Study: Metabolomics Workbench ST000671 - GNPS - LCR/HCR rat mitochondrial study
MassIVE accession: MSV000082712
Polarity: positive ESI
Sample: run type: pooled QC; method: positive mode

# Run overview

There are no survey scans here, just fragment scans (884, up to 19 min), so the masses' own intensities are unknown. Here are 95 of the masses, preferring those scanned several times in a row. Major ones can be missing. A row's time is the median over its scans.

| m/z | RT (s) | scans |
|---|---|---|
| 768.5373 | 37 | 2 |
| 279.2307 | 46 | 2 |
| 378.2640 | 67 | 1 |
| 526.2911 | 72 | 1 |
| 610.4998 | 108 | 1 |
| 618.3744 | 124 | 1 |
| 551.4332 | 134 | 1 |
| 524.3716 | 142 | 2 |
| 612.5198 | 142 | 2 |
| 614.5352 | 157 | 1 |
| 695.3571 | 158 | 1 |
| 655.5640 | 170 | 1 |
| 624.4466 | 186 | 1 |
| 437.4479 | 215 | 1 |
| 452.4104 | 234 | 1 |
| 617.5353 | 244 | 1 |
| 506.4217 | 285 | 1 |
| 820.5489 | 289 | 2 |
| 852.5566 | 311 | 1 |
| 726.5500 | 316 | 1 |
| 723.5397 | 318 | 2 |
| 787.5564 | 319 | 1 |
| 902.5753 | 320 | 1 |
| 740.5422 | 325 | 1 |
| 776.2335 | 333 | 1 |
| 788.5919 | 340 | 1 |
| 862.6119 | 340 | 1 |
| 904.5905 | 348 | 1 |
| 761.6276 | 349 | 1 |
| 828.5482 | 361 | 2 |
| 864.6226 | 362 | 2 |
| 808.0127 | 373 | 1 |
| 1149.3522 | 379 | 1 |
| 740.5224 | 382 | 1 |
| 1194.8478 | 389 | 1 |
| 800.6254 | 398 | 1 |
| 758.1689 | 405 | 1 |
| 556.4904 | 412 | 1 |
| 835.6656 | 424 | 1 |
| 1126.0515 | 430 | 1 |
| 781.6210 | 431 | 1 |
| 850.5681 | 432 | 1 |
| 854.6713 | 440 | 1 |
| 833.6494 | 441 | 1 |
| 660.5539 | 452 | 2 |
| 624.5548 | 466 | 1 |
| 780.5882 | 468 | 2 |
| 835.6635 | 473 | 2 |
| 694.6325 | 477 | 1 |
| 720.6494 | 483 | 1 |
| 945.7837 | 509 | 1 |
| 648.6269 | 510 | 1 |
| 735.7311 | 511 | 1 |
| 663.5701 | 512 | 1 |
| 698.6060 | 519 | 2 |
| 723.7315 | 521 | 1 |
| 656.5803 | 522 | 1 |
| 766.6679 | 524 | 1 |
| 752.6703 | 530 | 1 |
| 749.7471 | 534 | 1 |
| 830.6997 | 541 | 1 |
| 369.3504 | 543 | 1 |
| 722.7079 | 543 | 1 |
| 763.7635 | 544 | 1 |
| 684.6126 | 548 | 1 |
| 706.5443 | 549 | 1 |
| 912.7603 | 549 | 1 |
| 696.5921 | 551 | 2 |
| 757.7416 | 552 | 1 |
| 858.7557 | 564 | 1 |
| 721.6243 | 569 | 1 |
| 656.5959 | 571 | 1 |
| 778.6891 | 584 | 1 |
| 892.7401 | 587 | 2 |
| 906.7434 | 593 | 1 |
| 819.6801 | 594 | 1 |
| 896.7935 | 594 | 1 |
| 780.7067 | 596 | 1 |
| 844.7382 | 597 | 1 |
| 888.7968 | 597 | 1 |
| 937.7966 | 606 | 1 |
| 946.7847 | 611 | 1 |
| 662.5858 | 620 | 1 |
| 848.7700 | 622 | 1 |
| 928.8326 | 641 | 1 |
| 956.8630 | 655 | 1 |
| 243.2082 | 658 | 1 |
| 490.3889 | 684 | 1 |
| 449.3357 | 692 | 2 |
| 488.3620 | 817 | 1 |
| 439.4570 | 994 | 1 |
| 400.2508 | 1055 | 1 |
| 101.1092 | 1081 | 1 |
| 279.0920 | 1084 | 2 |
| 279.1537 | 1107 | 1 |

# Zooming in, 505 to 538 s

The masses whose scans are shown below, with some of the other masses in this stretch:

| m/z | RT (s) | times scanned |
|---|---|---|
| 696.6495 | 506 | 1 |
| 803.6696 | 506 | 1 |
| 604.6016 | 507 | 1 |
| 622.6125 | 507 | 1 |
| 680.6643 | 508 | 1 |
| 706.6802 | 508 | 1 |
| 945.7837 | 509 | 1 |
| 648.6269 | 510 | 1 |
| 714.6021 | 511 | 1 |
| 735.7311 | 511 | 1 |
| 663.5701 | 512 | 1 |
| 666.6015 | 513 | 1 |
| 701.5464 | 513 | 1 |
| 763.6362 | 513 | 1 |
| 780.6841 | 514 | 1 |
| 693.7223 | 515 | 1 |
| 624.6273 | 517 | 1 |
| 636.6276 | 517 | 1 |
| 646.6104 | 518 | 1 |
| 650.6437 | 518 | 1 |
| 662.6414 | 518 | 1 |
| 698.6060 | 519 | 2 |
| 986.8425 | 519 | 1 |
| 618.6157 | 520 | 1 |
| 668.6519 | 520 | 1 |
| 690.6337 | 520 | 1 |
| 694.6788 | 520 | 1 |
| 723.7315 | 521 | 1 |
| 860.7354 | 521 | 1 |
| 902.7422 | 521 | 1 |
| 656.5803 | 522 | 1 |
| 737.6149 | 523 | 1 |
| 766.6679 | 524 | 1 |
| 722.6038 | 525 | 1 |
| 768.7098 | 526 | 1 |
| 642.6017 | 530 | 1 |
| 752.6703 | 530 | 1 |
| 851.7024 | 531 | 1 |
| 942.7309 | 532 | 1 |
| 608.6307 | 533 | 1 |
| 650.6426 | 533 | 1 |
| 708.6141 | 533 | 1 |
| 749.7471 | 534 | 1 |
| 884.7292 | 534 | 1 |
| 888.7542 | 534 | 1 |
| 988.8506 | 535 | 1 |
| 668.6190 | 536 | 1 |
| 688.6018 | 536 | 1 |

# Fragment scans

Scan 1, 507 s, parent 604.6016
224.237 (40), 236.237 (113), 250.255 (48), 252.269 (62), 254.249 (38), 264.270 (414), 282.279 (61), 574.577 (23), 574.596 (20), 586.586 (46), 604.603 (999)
Ion formula C40H78NO2+; adduct and structure open. Likely class: Sphingolipids.
Peak formulas, by exact mass:
- 224.237: C15H30N+
- 236.237: C16H30N+
- 250.255: C17H32N+
- 252.269: C17H34N+
- 254.249: C16H32NO+
- 264.270: C18H34N+
- 282.279: C18H36NO+
- 574.596: C39H76NO+ loss of CH2O
- 604.603: precursor

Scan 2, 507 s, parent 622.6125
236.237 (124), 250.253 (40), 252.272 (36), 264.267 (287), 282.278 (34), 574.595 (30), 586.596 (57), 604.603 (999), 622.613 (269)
Ion formula C40H80NO3+; adduct and structure open. Likely class: Sphingolipids.
Peak formulas, by exact mass:
- 236.237: C16H30N+
- 586.596: C40H76NO+ loss of 2 H2O
- 604.603: C40H78NO2+ loss of H2O
- 622.613: precursor

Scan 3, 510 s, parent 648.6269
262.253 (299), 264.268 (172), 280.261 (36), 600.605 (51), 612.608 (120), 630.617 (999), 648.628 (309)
C42H82NO3+; most likely C42H81NO3 as [M+H]+. No structure assigned. Likely class: Sphingolipids.
Peak formulas, by exact mass:
- 262.253: C18H32N+
- 264.268: C18H34N+
- 612.608: C42H78NO+ loss of 2 H2O
- 630.617: C42H80NO2+ loss of H2O
- 648.628: precursor

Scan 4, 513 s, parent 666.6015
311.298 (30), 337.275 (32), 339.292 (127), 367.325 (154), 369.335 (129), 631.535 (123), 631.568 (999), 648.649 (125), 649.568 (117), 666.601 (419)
C41H80NO5+; most likely C41H76O5 as [M+NH4]+. No structure assigned. Likely class: Glycerolipids.
Peak formulas, by exact mass:
- 339.292: C21H39O3+
- 369.335: C23H45O3+
- 631.568: C41H75O4+ loss of H2O + NH3
- 666.601: precursor

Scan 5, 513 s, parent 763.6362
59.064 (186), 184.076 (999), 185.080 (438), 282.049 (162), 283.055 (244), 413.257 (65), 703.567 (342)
Ion formula C42H88N2O7P+; adduct and structure open.
Peak formulas, by exact mass:
- 184.076: C12H10NO+
- 703.567: C40H80O7P+ loss of C2H8N2

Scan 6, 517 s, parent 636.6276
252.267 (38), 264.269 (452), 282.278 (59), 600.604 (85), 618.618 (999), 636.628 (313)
The fragments point to ceramide: Cer 18:1;O2/23:0, C41H81NO3, [M+H]+.
Peak formulas, by exact mass:
- 264.269: C18H34N+
- 618.618: C41H80NO2+ loss of H2O
- 636.628: precursor

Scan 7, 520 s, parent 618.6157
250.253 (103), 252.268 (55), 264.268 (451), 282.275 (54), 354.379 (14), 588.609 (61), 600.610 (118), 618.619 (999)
Appears at about the same time as scan 6, and the two masses fit one molecule, C41H81NO3, as [M+H]+ there and [M+H-H2O]+ here. That would make the ion C41H80NO2+.
Peak formulas, by exact mass:
- 250.253: C17H32N+
- 264.268: C18H34N+
- 588.609: C40H78NO+ loss of CH2O
- 600.610: C41H78NO+ loss of H2O
- 618.619: precursor

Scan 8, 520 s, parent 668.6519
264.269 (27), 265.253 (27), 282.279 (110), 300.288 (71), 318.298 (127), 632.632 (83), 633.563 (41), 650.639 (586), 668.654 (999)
Ion formula probably C42H86NO4+. Another ion of the same compound would help confirm this.

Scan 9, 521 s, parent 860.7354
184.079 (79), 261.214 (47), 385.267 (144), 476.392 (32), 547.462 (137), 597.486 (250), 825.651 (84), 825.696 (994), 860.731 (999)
C53H98NO7+; most likely C53H94O7 as [M+NH4]+. No structure assigned. Likely class: Glycerolipids. This scan alone may not settle the call.
Peak formulas, by exact mass:
- 825.696: C53H93O6+ loss of H2O + NH3
- 860.731: precursor

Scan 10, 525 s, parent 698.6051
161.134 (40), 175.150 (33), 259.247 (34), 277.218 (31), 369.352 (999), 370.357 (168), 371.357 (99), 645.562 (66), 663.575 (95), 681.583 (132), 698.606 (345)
C45H80NO4+; most likely C45H76O4 as [M+NH4]+. No structure assigned. Likely class: Steroids and steroid derivatives.
Peak formulas, by exact mass:
- 369.352: C27H45+
- 645.562: C45H73O2+ loss of 2 H2O + NH3
- 663.575: C45H75O3+ loss of H2O + NH3
- 681.583: C45H77O4+ loss of NH3
- 698.606: precursor

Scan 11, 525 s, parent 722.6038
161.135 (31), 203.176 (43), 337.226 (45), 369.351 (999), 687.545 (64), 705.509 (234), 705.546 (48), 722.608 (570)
Probably CE 20:4;O2, C47H76O4, as [M+NH4]+. This scan alone may not settle the call.
Peak formulas, by exact mass:
- 369.351: C27H45+
- 722.608: precursor

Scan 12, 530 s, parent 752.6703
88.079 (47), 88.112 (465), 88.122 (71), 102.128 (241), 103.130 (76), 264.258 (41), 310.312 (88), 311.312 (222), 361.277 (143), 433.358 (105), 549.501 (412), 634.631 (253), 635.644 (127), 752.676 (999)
By mass alone: 102.128 C6H16N+, 88.112 C5H14N+.

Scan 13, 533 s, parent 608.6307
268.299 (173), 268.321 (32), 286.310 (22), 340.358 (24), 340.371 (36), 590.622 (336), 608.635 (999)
C40H82NO2+; most likely C40H81NO2 as [M+H]+. No structure assigned. Likely class: Fatty Acyls.
Peak formulas, by exact mass:
- 286.310: C18H40NO+
- 340.358: C22H46NO+
- 590.622: C40H80NO+ loss of H2O
- 608.635: precursor

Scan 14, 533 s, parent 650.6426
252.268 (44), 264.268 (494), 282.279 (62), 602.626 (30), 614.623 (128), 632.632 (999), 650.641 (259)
[M+H]+ of Cer 18:1;O2/24:0, C42H83NO3 (rule-based lipid annotation).
Peak formulas, by exact mass:
- 252.268: C17H34N+
- 264.268: C18H34N+
- 282.279: C18H36NO+
- 614.623: C42H80NO+ loss of 2 H2O
- 650.641: precursor

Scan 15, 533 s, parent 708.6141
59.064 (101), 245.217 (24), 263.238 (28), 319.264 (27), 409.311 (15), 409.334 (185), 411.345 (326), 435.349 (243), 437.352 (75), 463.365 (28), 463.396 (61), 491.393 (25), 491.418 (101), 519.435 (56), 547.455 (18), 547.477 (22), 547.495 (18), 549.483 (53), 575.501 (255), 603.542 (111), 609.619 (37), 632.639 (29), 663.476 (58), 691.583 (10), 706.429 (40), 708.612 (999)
Precursor ion composition C43H82NO6+; no structure assigned.
Peak formulas, by exact mass:
- 263.238: C18H31O+
- 319.264: C21H35O2+
- 409.334: C25H45O4+
- 435.349: C27H47O4+
- 547.477: C35H63O4+
- 547.495: C32H67O6+
- 609.619: C40H81O3+ loss of C3HNO3
- 708.612: precursor

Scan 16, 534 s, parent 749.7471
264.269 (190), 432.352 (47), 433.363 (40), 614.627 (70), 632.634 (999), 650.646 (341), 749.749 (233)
Lipid Cer 48:2;O2 (C48H93NO3, [M+NH4]+); chains and positions are not fixed.
Peak formulas, by exact mass:
- 264.269: C18H34N+
- 632.634: C42H82NO2+
- 650.646: C42H84NO3+ loss of C6H13N
- 749.749: precursor

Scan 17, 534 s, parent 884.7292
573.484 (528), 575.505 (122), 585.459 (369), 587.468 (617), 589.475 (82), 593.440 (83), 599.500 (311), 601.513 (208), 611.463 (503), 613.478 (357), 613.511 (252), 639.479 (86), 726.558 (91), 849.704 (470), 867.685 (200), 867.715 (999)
Ion formula C55H98NO7+; adduct and structure open. Likely class: Glycerolipids.
Peak formulas, by exact mass:
- 575.505: C37H67O4+
- 587.468: C37H63O5+
- 593.440: C35H61O7+
- 613.511: C39H67NO4+•
- 849.704: C55H93O6+ loss of H2O + NH3
- 867.715: C55H95O7+ loss of NH3

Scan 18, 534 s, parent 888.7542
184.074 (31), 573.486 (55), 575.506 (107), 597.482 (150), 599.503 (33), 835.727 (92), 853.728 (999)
Ion formula probably C55H100NO7+. The selected precursor is its M+2 isotope peak.

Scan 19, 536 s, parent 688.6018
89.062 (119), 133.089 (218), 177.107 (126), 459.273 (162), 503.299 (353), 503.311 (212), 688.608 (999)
Appears at about the same time as scan 14, and together they fit one molecule, C42H83NO3, as [M+H]+ there and [M+K]+ here. The ion is then C42H83KNO3+.

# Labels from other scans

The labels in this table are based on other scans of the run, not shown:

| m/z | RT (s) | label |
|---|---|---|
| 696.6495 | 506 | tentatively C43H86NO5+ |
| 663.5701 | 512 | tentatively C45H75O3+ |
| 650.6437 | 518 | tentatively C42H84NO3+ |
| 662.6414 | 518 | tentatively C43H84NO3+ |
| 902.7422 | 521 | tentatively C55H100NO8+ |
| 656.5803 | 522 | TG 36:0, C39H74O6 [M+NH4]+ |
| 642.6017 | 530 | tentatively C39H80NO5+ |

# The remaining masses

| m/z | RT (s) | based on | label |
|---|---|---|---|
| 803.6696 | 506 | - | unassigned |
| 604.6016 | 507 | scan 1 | C40H78NO2+ |
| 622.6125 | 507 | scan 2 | C40H80NO3+ |
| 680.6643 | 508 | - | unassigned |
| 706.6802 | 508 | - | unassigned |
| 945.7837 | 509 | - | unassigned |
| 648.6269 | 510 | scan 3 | probably C42H81NO3 [M+H]+ |
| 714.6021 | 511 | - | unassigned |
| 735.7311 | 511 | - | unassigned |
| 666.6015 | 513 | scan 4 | probably C41H76O5 [M+NH4]+ |
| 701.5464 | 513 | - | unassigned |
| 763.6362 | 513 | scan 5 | C42H88N2O7P+ |
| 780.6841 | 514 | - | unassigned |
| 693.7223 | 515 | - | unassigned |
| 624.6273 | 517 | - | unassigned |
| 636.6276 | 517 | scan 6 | Cer 18:1;O2/23:0, C41H81NO3 [M+H]+ |
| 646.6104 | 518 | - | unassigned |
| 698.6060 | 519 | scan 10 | probably C45H76O4 [M+NH4]+ |
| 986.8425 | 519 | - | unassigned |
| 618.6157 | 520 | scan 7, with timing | probably [M+H-H2O]+ of the molecule that gives 636.6276 (Cer 18:1;O2/23:0) |
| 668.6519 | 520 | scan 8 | tentatively C42H86NO4+ |
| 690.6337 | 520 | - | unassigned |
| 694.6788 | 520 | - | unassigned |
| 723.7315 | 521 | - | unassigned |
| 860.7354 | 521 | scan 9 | probably C53H94O7 [M+NH4]+ |
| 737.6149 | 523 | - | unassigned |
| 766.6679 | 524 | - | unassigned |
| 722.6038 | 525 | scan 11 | likely CE 20:4;O2, C47H76O4 [M+NH4]+ |
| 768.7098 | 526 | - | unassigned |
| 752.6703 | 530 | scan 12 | unassigned |
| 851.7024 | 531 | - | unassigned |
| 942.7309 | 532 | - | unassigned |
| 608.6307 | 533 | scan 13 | probably C40H81NO2 [M+H]+ |
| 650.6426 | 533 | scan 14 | Cer 18:1;O2/24:0, C42H83NO3 [M+H]+ |
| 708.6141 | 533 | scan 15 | C43H82NO6+ |
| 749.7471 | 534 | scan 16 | Cer 48:2;O2, C48H93NO3 [M+NH4]+ |
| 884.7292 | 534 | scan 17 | C55H98NO7+ |
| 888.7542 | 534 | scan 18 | perhaps an isotope peak of C55H100NO7+ |
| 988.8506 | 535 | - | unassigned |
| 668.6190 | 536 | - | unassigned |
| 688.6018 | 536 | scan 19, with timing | probably [M+K]+ of the molecule that gives 650.6426 (Cer 18:1;O2/24:0) |

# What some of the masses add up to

- At 517 s, 2 masses probably come from one molecule, Cer 18:1;O2/23:0 (C41H81NO3): 636.6276 [M+H]+ and 618.6157 [M+H-H2O]+.
- At 533 s, 2 masses probably come from one molecule, Cer 18:1;O2/24:0 (C42H83NO3): 650.6426 [M+H]+ and 688.6018 [M+K]+.